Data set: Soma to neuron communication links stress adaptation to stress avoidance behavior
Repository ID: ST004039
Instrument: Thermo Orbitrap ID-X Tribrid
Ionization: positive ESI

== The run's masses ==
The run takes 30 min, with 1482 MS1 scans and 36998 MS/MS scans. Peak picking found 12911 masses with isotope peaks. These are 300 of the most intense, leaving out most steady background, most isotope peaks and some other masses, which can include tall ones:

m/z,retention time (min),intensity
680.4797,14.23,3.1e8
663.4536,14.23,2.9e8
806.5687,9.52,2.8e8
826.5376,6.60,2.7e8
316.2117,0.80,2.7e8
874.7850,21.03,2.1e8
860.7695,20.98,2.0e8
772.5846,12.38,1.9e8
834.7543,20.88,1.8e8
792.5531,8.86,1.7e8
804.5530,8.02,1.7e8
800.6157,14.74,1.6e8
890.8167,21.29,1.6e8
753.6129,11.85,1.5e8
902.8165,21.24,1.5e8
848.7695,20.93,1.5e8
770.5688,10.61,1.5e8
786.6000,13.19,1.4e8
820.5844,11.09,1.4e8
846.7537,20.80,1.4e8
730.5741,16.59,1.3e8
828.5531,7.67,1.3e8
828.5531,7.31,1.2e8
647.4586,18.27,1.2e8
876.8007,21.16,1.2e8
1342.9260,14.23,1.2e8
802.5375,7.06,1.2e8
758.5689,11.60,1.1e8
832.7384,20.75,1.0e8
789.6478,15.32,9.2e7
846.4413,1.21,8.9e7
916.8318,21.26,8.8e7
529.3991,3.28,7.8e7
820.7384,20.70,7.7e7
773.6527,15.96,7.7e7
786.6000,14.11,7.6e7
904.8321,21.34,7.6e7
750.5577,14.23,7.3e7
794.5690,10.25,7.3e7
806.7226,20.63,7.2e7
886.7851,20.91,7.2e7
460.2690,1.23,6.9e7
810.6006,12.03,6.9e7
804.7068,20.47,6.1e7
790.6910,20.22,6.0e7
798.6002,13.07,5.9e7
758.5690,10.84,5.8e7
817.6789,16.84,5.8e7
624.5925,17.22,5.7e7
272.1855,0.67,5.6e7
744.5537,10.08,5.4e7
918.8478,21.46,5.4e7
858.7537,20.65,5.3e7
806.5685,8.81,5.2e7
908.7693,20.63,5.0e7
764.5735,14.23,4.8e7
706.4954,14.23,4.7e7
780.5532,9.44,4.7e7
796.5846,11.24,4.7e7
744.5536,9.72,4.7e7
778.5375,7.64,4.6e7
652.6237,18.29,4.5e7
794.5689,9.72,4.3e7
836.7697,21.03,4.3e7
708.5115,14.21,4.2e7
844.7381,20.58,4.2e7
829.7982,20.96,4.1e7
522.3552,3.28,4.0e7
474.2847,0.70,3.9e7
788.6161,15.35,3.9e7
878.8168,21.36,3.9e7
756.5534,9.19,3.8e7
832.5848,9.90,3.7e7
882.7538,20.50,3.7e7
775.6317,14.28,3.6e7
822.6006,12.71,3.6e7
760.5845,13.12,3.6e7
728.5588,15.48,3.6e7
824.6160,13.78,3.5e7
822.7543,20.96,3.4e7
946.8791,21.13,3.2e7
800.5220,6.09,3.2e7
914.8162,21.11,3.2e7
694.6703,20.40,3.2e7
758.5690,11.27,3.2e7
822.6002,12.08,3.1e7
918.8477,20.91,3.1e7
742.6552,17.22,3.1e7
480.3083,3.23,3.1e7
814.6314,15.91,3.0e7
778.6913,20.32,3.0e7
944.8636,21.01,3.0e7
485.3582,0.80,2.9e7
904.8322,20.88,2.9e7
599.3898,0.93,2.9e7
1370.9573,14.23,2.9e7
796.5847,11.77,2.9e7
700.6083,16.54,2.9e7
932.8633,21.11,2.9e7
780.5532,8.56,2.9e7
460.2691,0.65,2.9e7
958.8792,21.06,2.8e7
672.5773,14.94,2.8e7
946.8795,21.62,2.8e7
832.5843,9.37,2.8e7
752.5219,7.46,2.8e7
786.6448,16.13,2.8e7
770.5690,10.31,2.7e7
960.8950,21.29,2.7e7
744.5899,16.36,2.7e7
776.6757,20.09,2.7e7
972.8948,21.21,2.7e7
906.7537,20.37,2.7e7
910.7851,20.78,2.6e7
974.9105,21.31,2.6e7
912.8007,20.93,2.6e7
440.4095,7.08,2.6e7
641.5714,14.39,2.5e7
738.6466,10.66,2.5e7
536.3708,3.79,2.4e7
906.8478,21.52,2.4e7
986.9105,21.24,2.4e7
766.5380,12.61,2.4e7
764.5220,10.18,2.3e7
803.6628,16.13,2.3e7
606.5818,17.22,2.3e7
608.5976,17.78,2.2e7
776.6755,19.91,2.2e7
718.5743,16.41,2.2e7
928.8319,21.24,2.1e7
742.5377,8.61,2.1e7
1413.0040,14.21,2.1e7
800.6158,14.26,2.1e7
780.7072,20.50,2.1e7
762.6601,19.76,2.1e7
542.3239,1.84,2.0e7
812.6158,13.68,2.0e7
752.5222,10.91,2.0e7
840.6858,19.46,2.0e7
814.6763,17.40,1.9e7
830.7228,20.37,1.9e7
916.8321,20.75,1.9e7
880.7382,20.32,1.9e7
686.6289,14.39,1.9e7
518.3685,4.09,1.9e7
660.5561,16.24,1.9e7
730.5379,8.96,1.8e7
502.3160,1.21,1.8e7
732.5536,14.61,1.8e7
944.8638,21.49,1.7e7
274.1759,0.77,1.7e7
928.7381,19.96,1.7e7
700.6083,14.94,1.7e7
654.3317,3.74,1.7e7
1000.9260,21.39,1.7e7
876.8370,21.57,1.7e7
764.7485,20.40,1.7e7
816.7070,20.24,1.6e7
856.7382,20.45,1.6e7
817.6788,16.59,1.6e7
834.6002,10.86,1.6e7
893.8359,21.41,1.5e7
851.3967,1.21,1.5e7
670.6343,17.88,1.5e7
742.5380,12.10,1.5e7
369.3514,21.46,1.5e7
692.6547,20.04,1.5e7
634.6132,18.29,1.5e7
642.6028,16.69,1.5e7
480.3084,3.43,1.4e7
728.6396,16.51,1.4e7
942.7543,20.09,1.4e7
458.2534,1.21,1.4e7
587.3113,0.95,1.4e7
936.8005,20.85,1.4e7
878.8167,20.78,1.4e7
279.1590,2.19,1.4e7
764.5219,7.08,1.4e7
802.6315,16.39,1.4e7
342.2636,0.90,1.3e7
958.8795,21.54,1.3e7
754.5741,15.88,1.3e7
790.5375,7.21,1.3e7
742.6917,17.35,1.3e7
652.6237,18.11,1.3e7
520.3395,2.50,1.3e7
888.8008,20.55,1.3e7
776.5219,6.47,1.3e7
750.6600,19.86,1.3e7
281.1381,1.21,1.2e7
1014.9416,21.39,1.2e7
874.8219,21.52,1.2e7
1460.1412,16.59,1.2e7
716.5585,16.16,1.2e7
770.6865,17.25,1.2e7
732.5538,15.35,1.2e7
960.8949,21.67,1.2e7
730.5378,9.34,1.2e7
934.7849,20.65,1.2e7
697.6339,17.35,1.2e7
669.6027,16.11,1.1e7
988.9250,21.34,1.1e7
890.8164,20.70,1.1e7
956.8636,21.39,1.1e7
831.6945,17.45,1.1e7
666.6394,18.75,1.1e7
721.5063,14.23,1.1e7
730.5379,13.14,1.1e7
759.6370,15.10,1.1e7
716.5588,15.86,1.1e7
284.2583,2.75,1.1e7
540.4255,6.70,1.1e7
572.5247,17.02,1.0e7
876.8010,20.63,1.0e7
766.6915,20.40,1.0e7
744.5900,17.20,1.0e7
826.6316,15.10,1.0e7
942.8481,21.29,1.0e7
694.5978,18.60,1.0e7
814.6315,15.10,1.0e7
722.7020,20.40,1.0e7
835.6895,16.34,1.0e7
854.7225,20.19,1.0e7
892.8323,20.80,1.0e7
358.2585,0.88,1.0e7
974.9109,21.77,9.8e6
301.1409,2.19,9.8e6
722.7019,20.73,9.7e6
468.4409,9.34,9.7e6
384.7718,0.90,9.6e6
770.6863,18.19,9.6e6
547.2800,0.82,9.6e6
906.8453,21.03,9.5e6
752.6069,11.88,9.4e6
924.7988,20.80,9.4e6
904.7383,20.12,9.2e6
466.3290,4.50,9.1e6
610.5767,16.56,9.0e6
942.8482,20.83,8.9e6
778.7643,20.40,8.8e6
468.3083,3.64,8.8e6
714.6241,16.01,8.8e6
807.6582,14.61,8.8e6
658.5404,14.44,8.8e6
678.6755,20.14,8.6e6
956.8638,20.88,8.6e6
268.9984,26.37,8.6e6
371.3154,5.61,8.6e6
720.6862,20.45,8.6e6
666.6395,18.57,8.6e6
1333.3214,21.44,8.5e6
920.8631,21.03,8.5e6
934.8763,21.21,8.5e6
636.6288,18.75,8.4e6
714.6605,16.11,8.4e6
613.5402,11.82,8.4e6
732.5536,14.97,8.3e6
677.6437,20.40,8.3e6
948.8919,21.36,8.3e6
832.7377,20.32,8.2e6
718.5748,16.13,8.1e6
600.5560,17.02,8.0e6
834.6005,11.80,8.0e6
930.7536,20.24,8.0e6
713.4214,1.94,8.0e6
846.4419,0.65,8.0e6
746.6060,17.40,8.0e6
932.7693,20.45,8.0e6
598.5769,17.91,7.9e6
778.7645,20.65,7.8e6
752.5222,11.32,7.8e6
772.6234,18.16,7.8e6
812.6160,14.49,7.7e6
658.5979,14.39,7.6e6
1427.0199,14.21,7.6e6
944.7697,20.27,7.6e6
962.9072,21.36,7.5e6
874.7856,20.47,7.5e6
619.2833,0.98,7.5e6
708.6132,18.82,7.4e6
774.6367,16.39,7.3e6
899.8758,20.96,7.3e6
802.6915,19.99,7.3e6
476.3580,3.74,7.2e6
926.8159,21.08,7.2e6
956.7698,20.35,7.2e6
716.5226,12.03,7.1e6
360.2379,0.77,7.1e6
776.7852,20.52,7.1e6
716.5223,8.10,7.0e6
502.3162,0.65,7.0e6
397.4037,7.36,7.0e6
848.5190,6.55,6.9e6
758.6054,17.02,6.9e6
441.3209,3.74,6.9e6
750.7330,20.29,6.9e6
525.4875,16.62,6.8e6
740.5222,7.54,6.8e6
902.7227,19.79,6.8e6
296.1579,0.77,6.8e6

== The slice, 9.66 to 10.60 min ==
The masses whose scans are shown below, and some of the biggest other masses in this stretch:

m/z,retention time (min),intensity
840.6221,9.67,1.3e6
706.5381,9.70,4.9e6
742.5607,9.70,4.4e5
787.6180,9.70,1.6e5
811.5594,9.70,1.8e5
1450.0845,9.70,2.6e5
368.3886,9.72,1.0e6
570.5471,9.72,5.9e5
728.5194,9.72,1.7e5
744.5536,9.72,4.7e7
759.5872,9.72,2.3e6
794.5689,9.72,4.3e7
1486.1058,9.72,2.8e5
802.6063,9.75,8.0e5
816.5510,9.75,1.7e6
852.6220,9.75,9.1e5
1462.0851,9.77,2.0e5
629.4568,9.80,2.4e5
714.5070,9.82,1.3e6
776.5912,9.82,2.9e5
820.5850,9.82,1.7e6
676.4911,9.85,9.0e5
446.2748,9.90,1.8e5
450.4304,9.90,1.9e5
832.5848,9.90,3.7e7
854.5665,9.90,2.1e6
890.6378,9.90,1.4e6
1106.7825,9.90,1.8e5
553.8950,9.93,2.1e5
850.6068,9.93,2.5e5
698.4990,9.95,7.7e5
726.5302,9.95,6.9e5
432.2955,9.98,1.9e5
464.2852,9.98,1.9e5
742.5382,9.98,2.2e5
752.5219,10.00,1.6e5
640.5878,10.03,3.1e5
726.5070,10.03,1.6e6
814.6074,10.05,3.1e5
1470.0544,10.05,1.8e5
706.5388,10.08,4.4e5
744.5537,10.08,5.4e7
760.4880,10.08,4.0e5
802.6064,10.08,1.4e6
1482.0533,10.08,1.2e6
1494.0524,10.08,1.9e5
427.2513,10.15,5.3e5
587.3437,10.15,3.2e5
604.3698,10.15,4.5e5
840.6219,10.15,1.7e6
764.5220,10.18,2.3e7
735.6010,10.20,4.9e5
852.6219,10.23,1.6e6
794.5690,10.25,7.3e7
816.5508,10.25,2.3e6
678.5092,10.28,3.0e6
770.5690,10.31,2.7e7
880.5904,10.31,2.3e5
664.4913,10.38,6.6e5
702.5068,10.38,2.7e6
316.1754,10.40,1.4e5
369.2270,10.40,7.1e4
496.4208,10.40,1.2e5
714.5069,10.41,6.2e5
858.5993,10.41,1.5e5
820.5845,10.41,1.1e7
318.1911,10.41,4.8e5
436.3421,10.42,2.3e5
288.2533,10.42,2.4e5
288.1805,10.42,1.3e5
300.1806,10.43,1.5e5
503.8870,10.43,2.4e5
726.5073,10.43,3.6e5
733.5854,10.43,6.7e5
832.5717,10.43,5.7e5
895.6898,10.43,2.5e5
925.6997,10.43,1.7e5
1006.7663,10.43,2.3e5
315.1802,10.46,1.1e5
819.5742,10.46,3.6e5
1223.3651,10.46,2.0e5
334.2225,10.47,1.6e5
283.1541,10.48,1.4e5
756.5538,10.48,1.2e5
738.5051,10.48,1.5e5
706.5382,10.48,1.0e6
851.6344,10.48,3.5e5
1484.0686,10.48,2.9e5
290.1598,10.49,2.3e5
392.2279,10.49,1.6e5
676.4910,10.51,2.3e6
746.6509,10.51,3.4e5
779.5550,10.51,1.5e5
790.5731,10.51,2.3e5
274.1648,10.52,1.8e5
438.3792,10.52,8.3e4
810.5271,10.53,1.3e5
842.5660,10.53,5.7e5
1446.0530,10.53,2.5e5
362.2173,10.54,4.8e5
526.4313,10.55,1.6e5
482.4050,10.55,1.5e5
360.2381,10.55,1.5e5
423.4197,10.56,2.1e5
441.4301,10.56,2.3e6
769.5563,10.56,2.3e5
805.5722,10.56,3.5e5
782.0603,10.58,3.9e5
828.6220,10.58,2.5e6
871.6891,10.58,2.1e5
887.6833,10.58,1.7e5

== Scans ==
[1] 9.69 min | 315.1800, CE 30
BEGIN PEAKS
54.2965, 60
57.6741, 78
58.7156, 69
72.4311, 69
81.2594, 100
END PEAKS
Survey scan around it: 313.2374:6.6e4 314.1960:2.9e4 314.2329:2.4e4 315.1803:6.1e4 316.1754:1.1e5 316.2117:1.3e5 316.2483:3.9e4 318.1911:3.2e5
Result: Ion formula probably C16H27O6+. This ion alone may not settle the call. Much of the strong signal is not assigned to this ion.

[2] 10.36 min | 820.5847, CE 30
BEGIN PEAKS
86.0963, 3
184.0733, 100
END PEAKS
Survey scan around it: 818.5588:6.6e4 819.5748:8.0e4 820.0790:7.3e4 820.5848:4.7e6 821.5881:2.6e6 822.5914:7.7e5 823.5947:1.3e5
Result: Likely formula C47H82NO8P ([M+H]+, ion C47H83NO8P+). Estimated probability 0.96. Likely class: Glycerophospholipids.
Peak assignments:
  m/z 184.0733 C5H15NO4P+

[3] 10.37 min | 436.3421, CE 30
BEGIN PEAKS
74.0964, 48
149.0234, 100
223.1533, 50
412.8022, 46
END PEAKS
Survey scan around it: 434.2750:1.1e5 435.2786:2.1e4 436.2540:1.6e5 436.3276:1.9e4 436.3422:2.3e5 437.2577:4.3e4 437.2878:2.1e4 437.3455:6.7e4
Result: Ion formula probably C26H46NO4+. Estimated probability 0.88. Likely class: Benzene and substituted derivatives.
Peak assignments:
  m/z 149.0234 C8H5O3+

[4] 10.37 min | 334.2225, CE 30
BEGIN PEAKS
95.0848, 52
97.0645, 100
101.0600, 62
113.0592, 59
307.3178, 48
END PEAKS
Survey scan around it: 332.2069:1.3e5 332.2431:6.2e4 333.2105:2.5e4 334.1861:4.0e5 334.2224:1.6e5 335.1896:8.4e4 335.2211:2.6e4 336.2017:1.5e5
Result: Ion formula probably C16H32NO6+. Estimated probability 0.64. The spectrum may be mixed.
Peak assignments:
  m/z 95.0848 C7H11+
  m/z 97.0645 C6H9O+
  m/z 101.0600 C5H9O2+
  m/z 113.0592 C6H9O2+

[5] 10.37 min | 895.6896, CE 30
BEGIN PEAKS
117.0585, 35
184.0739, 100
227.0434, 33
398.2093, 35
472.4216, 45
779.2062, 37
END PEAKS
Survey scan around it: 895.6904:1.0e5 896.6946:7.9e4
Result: Likely formula C51H92NO8P ([M+NH4]+, ion C51H96N2O8P+). Estimated probability 0.75.
Peak assignments:
  m/z 184.0739 C5H15NO4P+
  m/z 398.2093 C20H33NO5P+

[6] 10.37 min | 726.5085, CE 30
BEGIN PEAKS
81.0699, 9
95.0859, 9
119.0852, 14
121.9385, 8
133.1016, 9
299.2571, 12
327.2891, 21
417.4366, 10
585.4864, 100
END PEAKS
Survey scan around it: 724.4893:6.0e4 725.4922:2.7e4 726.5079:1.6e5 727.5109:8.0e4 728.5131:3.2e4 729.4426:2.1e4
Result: phosphatidylethanolamine; PE 35:4; C40H72NO8P; [M+H]+.
Peak assignments:
  m/z 81.0699 C6H9+
  m/z 95.0859 C7H11+
  m/z 119.0852 C9H11+
  m/z 133.1016 C10H13+
  m/z 299.2571 C18H35O3+
  m/z 327.2891 C20H39O3+
  m/z 585.4864 C38H65O4+

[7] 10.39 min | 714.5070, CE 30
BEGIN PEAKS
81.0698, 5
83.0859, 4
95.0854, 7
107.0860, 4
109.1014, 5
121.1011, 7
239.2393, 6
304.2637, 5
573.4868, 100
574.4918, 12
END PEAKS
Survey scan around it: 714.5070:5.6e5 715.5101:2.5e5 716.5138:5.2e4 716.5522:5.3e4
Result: Fragments are those of a phosphatidylethanolamine. Mass fits PE 34:3, C39H72NO8P, as [M+H]+. Sum composition; the individual chains are not resolved.
Peak assignments:
  m/z 81.0698 C6H9+
  m/z 95.0854 C7H11+
  m/z 107.0860 C8H11+
  m/z 109.1014 C8H13+
  m/z 121.1011 C9H13+
  m/z 304.2637 C20H34NO+
  m/z 573.4868 C37H65O4+

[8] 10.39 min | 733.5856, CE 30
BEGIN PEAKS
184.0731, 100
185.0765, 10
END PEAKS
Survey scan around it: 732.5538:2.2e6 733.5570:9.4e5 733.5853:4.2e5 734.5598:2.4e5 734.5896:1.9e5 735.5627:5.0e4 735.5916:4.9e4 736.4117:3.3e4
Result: Tentatively the lipid SM 35:1;O3 (C40H81N2O7P, [M+H]+). Estimated probability 0.70. The spectrum may be mixed.
Peak assignments:
  m/z 184.0731 C5H15NO4P+

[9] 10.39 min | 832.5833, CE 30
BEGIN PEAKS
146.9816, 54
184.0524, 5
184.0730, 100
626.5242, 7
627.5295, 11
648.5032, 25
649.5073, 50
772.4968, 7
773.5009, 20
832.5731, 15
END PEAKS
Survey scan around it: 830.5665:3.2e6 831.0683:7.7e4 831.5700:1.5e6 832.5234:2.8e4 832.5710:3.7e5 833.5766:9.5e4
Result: The ion is C48H83NO8P+. This scan alone may not settle the call.

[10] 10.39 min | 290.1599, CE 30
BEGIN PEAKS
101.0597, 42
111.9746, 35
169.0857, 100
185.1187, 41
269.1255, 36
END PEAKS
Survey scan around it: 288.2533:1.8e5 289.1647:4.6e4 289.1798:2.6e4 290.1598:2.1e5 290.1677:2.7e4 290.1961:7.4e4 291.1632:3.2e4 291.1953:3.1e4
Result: The ion is C13H24NO6+. This scan alone may not settle the call. Estimated probability 0.93.
Peak assignments:
  m/z 101.0597 C5H9O2+
  m/z 169.0857 C9H13O3+
Ranked candidates for C13H23NO6 [M+H]+:
  diethyl 2-[(2S)-4-methyl-1-nitropentan-2-yl]propanedioate, CCOC(=O)C(C(=O)OCC)C(CC(C)C)C[N+](=O)[O-], p=0.15
  not listed, p=0.85

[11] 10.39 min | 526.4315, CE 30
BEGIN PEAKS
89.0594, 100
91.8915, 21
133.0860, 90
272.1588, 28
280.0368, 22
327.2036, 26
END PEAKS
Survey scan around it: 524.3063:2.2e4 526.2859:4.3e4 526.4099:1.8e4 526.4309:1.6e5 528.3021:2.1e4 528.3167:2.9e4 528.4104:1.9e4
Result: Likely formula C27H56O8 ([M+NH4]+, ion C27H60NO8+). Estimated probability 0.94. Likely class: Organooxygen compounds.
Ranked candidates for C27H56O8 [M+NH4]+:
  CCCCCCCCCCCCCOCCOCCOCCOCCOCCOCCOCCO, p=0.19
  CCCCCCCCCCCC(C)OCCOCCOCCOCCOCCOCCOCCO (in silico), p=0.10
  not listed, p=0.71

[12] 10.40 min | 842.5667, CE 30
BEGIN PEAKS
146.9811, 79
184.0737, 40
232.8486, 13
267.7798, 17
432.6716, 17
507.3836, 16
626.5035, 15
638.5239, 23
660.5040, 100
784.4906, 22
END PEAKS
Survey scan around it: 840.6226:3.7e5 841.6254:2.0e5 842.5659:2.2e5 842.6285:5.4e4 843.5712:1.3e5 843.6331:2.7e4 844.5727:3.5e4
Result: Likely formula C47H82NO8P ([M+Na]+, ion C47H82NNaO8P+). Estimated probability 0.90. Likely class: Glycerophospholipids. This scan alone may not settle the call.
Peak assignments:
  m/z 146.9811 C2H5NaO4P+
  m/z 507.3836 C34H51O3+
  m/z 638.5239 C36H74NNaO4P+

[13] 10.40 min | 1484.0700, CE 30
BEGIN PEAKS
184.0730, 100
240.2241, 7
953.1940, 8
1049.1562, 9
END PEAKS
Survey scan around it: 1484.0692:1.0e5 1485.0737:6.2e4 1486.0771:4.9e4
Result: Tentatively the lipid PE 36:3 (C41H76NO8P, [2M+H]+). This ion alone may not settle the call. Estimated probability 0.64.
Peak assignments:
  m/z 184.0730 C5H15NO4P+

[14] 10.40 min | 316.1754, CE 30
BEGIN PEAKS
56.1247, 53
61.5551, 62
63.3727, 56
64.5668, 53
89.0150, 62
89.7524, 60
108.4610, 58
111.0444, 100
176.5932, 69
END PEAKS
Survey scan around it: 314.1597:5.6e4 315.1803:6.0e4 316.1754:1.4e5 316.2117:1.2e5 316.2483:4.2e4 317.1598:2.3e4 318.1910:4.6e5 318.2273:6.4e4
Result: Ion formula probably C15H26NO6+. Much of the strong signal is not assigned to this ion. The spectrum may be mixed.

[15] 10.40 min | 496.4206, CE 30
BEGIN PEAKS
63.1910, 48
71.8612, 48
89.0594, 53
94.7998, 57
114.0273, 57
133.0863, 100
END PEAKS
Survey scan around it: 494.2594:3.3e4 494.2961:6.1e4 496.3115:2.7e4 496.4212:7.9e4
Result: The ion is C26H58NO7+. This scan alone may not settle the call. Much of the strong signal is not assigned to this ion.

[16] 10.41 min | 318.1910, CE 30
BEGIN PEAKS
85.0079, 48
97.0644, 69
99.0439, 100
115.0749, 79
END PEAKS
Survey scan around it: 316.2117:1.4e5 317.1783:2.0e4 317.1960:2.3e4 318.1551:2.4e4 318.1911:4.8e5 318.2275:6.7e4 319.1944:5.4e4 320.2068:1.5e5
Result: The ion is C15H28NO6+. This scan alone may not settle the call. Estimated probability 0.93.
Peak assignments:
  m/z 97.0644 C6H9O+
  m/z 99.0439 C5H7O2+
  m/z 115.0749 C6H11O2+

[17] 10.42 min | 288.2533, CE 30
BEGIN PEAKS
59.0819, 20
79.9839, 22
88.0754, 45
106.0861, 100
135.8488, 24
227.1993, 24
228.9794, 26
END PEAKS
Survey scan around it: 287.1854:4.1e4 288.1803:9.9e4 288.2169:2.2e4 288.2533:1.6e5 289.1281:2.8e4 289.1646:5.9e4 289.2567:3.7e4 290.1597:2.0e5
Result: [M+H]+ of C16H33NO3: Lauryl diethanolamide, CCCCCCCCCCCC(=O)N(CCO)CCO, or an isomer much like it. Estimated probability 0.94. Likely class: Fatty Acyls.
Peak assignments:
  m/z 88.0754 C4H10NO+
  m/z 106.0861 C4H12NO2+
  m/z 227.1993 C14H27O2+
Ranked candidates for C16H33NO3 [M+H]+:
  Lauryl diethanolamide, CCCCCCCCCCCC(=O)N(CCO)CCO, p=0.15
  not listed, p=0.85

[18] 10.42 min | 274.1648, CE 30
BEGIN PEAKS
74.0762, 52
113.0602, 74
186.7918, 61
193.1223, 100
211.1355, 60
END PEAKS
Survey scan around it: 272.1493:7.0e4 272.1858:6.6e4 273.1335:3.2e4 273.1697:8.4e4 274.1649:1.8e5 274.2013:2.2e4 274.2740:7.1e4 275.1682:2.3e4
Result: Ion formula probably C13H24NO5+. Estimated probability 0.72.
Peak assignments:
  m/z 113.0602 C6H9O2+
  m/z 193.1223 C12H17O2+

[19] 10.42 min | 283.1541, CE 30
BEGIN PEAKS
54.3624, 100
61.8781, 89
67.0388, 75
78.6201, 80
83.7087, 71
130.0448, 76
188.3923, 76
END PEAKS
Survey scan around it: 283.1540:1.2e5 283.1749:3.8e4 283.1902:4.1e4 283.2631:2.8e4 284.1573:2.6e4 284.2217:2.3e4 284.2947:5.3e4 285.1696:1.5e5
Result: Ion formula probably C15H23O5+. This ion alone may not settle the call. Much of the strong signal is not assigned to this ion.

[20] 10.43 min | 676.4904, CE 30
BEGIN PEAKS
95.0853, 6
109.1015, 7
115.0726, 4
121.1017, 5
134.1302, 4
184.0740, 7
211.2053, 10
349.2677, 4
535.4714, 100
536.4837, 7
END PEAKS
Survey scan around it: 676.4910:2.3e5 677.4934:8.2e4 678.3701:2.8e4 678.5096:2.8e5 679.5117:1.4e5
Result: The ion is C36H71NO8P+. Estimated probability 0.99. Likely class: Glycerophospholipids.
Peak assignments:
  m/z 95.0853 C7H11+
  m/z 109.1015 C8H13+
  m/z 121.1017 C9H13+
  m/z 211.2053 C14H27O+
  m/z 535.4714 C34H63O4+

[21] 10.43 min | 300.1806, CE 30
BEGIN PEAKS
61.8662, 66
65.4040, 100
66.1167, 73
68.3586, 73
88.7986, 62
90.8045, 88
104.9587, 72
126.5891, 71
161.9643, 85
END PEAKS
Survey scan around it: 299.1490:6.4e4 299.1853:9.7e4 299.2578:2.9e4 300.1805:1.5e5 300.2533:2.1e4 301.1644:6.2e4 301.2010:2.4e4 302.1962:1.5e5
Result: Ion formula probably C15H26NO5+. This scan alone may not settle the call. Much of the strong signal is not assigned to this ion.

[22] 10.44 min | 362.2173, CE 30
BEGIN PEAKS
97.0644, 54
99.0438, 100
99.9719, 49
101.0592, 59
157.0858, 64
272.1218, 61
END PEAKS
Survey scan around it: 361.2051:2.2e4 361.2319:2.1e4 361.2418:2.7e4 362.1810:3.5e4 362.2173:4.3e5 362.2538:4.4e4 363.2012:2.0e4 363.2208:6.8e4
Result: Ion formula probably C17H32NO7+. This scan alone may not settle the call. Estimated probability 0.71.
Peak assignments:
  m/z 97.0644 C6H9O+
  m/z 99.0438 C5H7O2+
  m/z 101.0592 C5H9O2+
  m/z 157.0858 C8H13O3+
Ranked candidates for C17H28O7 [M+NH4]+:
  [6-oxo-6-(2-prop-2-enoyloxyethoxy)hexyl] 6-hydroxyhexanoate, C=CC(=O)OCCOC(=O)CCCCCOC(=O)CCCCCO, p=0.11
  not listed, p=0.89

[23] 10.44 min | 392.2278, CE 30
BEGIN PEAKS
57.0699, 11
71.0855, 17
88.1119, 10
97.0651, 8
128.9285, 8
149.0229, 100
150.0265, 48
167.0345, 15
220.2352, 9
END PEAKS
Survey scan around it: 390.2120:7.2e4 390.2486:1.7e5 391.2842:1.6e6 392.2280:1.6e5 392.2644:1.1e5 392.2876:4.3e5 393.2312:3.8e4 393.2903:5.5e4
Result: Ion formula probably C18H34NO8+. The call may need more than this one scan. Estimated probability 0.73. The spectrum may be mixed.
Peak assignments:
  m/z 57.0699 C4H9+
  m/z 71.0855 C5H11+
  m/z 97.0651 C6H9O+
  m/z 149.0229 C8H5O3+
  m/z 167.0345 C8H7O4+

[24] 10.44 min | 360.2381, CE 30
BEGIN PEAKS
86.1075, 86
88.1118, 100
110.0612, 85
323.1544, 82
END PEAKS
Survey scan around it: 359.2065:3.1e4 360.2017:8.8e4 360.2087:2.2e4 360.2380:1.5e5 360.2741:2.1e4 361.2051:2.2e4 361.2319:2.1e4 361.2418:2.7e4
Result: Ion formula probably C18H34NO6+. This scan alone may not settle the call.

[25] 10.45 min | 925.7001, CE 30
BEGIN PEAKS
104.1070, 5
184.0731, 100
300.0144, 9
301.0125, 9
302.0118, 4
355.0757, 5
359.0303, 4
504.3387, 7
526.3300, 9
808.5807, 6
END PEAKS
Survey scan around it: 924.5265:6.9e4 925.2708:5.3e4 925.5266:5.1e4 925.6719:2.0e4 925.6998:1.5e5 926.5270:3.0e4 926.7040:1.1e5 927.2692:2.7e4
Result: Tentatively the lipid PC 44:5;O (C52H94NO9P, [M+NH4]+). Estimated probability 0.63.
Peak assignments:
  m/z 104.1070 C5H14NO+
  m/z 184.0731 C5H15NO4P+

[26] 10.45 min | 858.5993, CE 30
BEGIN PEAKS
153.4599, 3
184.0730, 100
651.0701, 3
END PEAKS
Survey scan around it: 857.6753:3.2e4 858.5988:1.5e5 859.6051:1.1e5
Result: Likely formula C50H84NO8P ([M+H]+, ion C50H85NO8P+). Estimated probability 0.72. Likely class: Glycerophospholipids.
Peak assignments:
  m/z 184.0730 C5H15NO4P+

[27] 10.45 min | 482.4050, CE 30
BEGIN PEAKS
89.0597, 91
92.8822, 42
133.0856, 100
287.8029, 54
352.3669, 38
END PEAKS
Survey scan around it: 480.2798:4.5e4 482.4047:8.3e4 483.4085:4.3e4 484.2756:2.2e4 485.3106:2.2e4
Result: Likely formula C25H52O7 ([M+NH4]+, ion C25H56NO7+). Estimated probability 0.89. Likely class: Organooxygen compounds. This scan alone may not settle the call.
Ranked candidates for C25H52O7 [M+NH4]+:
  CCCCCCCCCCCCCOCCOCCOCCOCCOCCOCCO, p=0.34
  not listed, p=0.66

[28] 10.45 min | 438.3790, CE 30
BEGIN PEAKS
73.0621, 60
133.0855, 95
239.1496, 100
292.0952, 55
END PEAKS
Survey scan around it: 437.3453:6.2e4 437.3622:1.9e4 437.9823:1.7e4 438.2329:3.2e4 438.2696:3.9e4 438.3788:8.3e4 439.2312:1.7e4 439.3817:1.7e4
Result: Ion formula probably C23H52NO6+. This scan alone may not settle the call. The spectrum may be mixed.

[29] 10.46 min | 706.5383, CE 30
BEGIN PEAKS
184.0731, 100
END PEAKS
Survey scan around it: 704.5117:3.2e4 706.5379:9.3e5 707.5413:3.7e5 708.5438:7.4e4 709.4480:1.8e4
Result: Likely formula C38H76NO8P ([M+H]+, ion C38H77NO8P+). Estimated probability 0.97. Likely class: Glycerophospholipids.
Peak assignments:
  m/z 184.0731 C5H15NO4P+

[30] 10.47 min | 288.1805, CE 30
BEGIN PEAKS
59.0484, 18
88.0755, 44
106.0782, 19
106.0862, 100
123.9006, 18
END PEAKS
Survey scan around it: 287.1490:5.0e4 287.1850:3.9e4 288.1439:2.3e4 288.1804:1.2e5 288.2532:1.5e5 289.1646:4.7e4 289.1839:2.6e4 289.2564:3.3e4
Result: Ion formula probably C14H26NO5+. Estimated probability 0.54. The spectrum may be mixed.
Peak assignments:
  m/z 59.0484 C3H7O+
  m/z 88.0755 C4H10NO+
  m/z 106.0782 C8H10+•
  m/z 106.0862 C4H12NO2+

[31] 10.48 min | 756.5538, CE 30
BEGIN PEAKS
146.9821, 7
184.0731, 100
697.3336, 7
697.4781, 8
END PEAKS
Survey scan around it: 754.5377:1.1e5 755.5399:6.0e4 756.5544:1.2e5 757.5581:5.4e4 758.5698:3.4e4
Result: Likely the lipid PC 34:3 (C42H78NO8P, [M+H]+). Estimated probability 0.79.
Peak assignments:
  m/z 184.0731 C5H15NO4P+
  m/z 697.4781 C39H70O8P+

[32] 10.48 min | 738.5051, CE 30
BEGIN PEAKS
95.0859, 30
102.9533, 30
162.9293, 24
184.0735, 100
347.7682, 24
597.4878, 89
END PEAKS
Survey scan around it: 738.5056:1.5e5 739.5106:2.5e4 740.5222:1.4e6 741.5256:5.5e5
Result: Ion formula probably C41H73NO8P+. Estimated probability 0.78. Likely class: Glycerophospholipids.
Peak assignments:
  m/z 95.0859 C7H11+
  m/z 184.0735 C5H15NO4P+
  m/z 597.4878 C39H65O4+

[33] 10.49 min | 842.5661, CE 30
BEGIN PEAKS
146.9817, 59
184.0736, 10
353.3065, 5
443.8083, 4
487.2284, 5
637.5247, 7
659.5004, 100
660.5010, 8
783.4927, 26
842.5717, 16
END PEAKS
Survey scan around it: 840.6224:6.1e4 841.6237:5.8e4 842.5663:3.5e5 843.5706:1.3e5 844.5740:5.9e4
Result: Likely formula C47H82NO8P ([M+Na]+, ion C47H82NNaO8P+). Estimated probability 0.97. Likely class: Glycerophospholipids.
Peak assignments:
  m/z 146.9817 C2H5NaO4P+
  m/z 783.4927 C44H73NaO8P+
  m/z 842.5717 precursor

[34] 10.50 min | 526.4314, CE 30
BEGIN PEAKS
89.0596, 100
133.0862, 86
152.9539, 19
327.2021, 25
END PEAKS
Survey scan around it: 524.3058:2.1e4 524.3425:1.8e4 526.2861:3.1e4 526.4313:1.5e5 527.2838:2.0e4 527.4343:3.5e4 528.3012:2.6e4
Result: Likely formula C27H56O8 ([M+NH4]+, ion C27H60NO8+). Estimated probability 0.98. Likely class: Organooxygen compounds.

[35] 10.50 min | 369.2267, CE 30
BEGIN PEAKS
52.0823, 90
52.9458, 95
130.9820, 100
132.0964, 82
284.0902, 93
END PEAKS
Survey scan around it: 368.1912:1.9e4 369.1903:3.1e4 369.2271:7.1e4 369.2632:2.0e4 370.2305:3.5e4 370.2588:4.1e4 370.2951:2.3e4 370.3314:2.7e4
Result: Ion formula probably C20H33O6+. This ion alone may not settle the call. Much of the strong signal is not assigned to this ion.

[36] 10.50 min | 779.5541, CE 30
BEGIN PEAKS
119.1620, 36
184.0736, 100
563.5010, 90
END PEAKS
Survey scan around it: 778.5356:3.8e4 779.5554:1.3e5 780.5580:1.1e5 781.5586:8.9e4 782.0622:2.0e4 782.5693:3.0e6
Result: Likely formula C40H76NO10P ([M+NH4]+, ion C40H80N2O10P+). Estimated probability 0.71.
Peak assignments:
  m/z 184.0736 C5H15NO4P+
  m/z 563.5010 C36H67O4+

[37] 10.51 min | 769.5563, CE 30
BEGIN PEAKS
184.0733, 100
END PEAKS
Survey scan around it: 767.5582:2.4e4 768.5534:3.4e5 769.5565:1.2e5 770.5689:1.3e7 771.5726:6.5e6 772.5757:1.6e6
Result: Ion formula probably C43H79NO8P+.

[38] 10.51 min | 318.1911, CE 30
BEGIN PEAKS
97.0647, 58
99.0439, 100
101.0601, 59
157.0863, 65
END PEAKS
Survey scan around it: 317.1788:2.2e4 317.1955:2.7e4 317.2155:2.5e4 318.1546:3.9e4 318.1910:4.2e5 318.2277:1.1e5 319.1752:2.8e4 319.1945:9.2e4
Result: Ion formula probably C15H28NO6+. Estimated probability 0.88.
Peak assignments:
  m/z 97.0647 C6H9O+
  m/z 99.0439 C5H7O2+
  m/z 101.0601 C5H9O2+
  m/z 157.0863 C8H13O3+

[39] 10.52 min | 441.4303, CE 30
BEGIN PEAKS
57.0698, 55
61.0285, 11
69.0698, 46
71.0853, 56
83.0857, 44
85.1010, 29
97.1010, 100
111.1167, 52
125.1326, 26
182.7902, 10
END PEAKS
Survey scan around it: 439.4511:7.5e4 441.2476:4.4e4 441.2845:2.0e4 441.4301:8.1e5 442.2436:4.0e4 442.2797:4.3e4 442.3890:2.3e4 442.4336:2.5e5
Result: The ion is C28H57O3+. Estimated probability 0.97.
Peak assignments:
  m/z 57.0698 C4H9+
  m/z 61.0285 C2H5O2+
  m/z 69.0698 C5H9+
  m/z 71.0853 C5H11+
  m/z 83.0857 C6H11+
  m/z 85.1010 C6H13+
  m/z 97.1010 C7H13+
  m/z 111.1167 C8H15+
  m/z 125.1326 C9H17+

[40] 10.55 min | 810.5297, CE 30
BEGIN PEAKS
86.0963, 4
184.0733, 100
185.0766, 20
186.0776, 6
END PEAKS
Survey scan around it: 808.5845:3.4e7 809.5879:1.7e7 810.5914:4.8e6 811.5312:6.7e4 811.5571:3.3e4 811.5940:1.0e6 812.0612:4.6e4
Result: The ion is C44H77NO10P+. Estimated probability 1.00. Likely class: Glycerophospholipids.
Peak assignments:
  m/z 86.0963 C5H12N+
  m/z 184.0733 C5H15NO4P+
Ranked candidates:
  CCCCCCCCCCCCCCCC(=O)OCC(COP(=O)([O-])OCC[N+](C)(C)C)OC(=O)CCCC=CCC1C=CC(=O)C1=CC1OC1CCCCC as [M+H]+, p=0.10
  CCCCCC(=O)C=CC=CCCCCCCCC(=O)OCC(COP(=O)(O)OCC[N+](C)(C)C)OC(=O)CCCCCCCCc1oc(CCC)c(C)c1C as [M+H]+, p=0.09
  CCC=CCC(O)C=CC=CCCCCCCCC(=O)OC(COC(=O)CCCCCCCCc1oc(CCC)c(C)c1C)COP(=O)(O)OCC[N+](C)(C)C as [M+H]+, p=0.07
  CCC=CCC=CC=CC(O)CCCCCCCC(=O)OC(COC(=O)CCCCCCCCc1oc(CCC)c(C)c1C)COP(=O)(O)OCC[N+](C)(C)C as [M+H]+, p=0.07
  CCCCCC=CC=CC(=O)CCCCCCCC(=O)OCC(COP(=O)(O)OCC[N+](C)(C)C)OC(=O)CCCCCCCCc1oc(CCC)c(C)c1C as [M+H]+, p=0.07
  not listed, p=0.60

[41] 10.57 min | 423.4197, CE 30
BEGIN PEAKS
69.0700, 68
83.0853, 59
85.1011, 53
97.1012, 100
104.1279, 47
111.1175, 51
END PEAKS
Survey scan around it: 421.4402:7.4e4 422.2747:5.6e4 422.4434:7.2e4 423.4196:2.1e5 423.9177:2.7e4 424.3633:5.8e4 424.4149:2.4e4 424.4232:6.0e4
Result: The ion is C28H55O2+. Estimated probability 0.92.
Peak assignments:
  m/z 69.0700 C5H9+
  m/z 83.0853 C6H11+
  m/z 85.1011 C6H13+
  m/z 97.1012 C7H13+
  m/z 111.1175 C8H15+
Ranked candidates for C28H54O2 [M+H]+:
  1-O-decyl-(9Z)-octadecenoate, CCCCCCCCC=CCCCCCCCC(=O)OCCCCCCCCCC, p=0.16
  8-methylnonyl (Z)-octadec-9-enoate, CCCCCCCCC=CCCCCCCCC(=O)OCCCCCCCC(C)C, p=0.06
  Myristoleyl myristate, CCCCC=CCCCCCCCCOC(=O)CCCCCCCCCCCCC, p=0.04
  not listed, p=0.74

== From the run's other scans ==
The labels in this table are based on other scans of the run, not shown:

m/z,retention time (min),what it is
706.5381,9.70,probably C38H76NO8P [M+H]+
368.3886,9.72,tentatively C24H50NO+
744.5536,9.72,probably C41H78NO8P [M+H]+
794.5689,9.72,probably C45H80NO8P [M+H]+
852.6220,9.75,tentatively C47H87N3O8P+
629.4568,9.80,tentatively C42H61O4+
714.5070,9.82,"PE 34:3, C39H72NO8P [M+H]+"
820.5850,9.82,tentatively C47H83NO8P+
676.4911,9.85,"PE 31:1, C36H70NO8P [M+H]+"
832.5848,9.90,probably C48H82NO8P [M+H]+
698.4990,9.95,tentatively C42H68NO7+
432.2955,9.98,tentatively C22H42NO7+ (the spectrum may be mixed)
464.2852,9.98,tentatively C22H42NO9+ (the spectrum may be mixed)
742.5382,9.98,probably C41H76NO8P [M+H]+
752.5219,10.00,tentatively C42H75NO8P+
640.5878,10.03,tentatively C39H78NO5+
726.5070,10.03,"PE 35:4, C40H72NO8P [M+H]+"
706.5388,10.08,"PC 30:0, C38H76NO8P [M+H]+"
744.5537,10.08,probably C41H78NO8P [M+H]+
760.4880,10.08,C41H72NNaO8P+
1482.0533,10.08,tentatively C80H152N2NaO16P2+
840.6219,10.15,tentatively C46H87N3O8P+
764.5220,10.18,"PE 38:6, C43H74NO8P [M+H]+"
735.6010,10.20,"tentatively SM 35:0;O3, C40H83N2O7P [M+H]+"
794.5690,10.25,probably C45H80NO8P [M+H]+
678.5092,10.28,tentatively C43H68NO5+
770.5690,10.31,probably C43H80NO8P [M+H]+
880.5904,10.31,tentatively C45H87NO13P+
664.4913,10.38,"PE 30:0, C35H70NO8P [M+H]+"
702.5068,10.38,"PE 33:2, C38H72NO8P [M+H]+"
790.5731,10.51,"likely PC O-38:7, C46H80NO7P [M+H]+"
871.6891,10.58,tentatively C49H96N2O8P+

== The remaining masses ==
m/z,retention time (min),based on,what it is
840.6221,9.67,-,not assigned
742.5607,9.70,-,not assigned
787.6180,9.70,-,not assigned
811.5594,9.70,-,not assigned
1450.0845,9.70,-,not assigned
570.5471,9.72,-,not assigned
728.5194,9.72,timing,probably [M+Na]+ of the molecule that gives 706.5381 (C38H76NO8P)
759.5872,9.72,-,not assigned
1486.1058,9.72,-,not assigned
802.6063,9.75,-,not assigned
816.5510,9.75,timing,probably [M+Na]+ of the molecule that gives 794.5689 (C45H80NO8P)
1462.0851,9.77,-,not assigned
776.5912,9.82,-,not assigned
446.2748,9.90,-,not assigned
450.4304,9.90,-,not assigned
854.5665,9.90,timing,probably [M+Na]+ of the molecule that gives 832.5848 (C48H82NO8P)
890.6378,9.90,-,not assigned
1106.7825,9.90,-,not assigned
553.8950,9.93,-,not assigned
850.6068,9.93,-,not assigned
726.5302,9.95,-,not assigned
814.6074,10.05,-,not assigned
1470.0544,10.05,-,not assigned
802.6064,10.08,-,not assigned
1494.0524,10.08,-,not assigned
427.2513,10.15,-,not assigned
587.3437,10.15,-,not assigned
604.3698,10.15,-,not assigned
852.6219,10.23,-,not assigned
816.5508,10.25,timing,probably [M+Na]+ of the molecule that gives 794.5690 (C45H80NO8P)
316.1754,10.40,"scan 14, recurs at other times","tentatively C15H26NO6+ (the spectrum may be mixed) (perhaps background, or a peak's tail)"
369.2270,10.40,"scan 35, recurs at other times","tentatively C20H33O6+ (the spectrum may be mixed) (perhaps background, or a peak's tail)"
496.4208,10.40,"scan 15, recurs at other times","probably C26H58NO7+ (the spectrum may be mixed) (perhaps background, or a peak's tail)"
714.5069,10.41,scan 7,"PE 34:3, C39H72NO8P [M+H]+"
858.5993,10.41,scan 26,probably C50H84NO8P [M+H]+
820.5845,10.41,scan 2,probably C47H82NO8P [M+H]+
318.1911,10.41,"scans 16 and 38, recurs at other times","probably C15H28NO6+ (perhaps background, or a peak's tail)"
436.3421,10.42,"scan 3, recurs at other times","tentatively C26H46NO4+ (perhaps background, or a peak's tail)"
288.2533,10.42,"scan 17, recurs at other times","Lauryl diethanolamide or an isomer, C16H33NO3 [M+H]+, usually a lab contaminant (perhaps background, or a peak's tail)"
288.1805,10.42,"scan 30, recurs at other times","tentatively C14H26NO5+ (the spectrum may be mixed) (perhaps background, or a peak's tail)"
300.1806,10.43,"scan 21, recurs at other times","tentatively C15H26NO5+ (the spectrum may be mixed) (perhaps background, or a peak's tail)"
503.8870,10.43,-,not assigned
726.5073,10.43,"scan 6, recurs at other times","PE 35:4, C40H72NO8P [M+H]+ (perhaps background, or a peak's tail)"
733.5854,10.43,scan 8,"tentatively SM 35:1;O3, C40H81N2O7P [M+H]+ (the spectrum may be mixed)"
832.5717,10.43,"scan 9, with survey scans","probably an isotope peak of 830.5665, and not the ion that its scan alone suggests"
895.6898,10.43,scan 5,probably C51H92NO8P [M+NH4]+
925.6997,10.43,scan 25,"tentatively PC 44:5;O, C52H94NO9P [M+NH4]+"
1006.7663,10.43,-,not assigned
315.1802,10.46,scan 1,tentatively C16H27O6+ (the spectrum may be mixed)
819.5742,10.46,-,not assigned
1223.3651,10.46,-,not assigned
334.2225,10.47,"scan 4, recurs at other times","tentatively C16H32NO6+ (the spectrum may be mixed) (perhaps background, or a peak's tail)"
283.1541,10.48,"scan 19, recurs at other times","tentatively C15H23O5+ (the spectrum may be mixed) (perhaps background, or a peak's tail)"
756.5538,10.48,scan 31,"likely PC 34:3, C42H78NO8P [M+H]+"
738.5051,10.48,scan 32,tentatively C41H73NO8P+
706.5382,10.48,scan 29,probably C38H76NO8P [M+H]+
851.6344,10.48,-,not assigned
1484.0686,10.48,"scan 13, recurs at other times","tentatively PE 36:3, C41H76NO8P [2M+H]+ (perhaps background, or a peak's tail)"
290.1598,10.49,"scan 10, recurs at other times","probably C13H24NO6+ (perhaps background, or a peak's tail)"
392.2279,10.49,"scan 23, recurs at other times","tentatively C18H34NO8+ (the spectrum may be mixed) (perhaps background, or a peak's tail)"
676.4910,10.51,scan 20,C36H71NO8P+
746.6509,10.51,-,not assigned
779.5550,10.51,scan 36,probably C40H76NO10P [M+NH4]+
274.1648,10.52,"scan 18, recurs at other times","tentatively C13H24NO5+ (perhaps background, or a peak's tail)"
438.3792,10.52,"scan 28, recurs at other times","tentatively C23H52NO6+ (the spectrum may be mixed) (perhaps background, or a peak's tail)"
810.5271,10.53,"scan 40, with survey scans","probably an isotope peak of 808.5222, and not the ion that its scan alone suggests"
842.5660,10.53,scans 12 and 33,probably C47H82NO8P [M+Na]+
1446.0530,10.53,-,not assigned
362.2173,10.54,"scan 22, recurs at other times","tentatively C17H32NO7+ (perhaps background, or a peak's tail)"
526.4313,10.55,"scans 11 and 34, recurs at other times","probably C27H56O8 [M+NH4]+ (perhaps background, or a peak's tail)"
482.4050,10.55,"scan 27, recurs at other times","probably C25H52O7 [M+NH4]+ (perhaps background, or a peak's tail)"
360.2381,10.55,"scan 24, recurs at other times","tentatively C18H34NO6+ (perhaps background, or a peak's tail)"
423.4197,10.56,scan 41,C28H55O2+
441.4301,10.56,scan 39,C28H57O3+
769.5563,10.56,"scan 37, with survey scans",probably an isotope peak of 768.5541
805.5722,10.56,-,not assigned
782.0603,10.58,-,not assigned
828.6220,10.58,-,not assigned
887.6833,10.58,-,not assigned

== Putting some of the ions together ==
- At 9.70 min, 2 masses probably come from one molecule, C38H76NO8P: 706.5381 [M+H]+ and 728.5194 [M+Na]+.
- At 9.72 min, 2 masses probably come from one molecule, C45H80NO8P: 794.5689 [M+H]+ and 816.5510 [M+Na]+.
- At 9.90 min, 2 masses probably come from one molecule, C48H82NO8P: 832.5848 [M+H]+ and 854.5665 [M+Na]+.
- At 10.25 min, 2 masses probably come from one molecule, C45H80NO8P: 794.5690 [M+H]+ and 816.5508 [M+Na]+.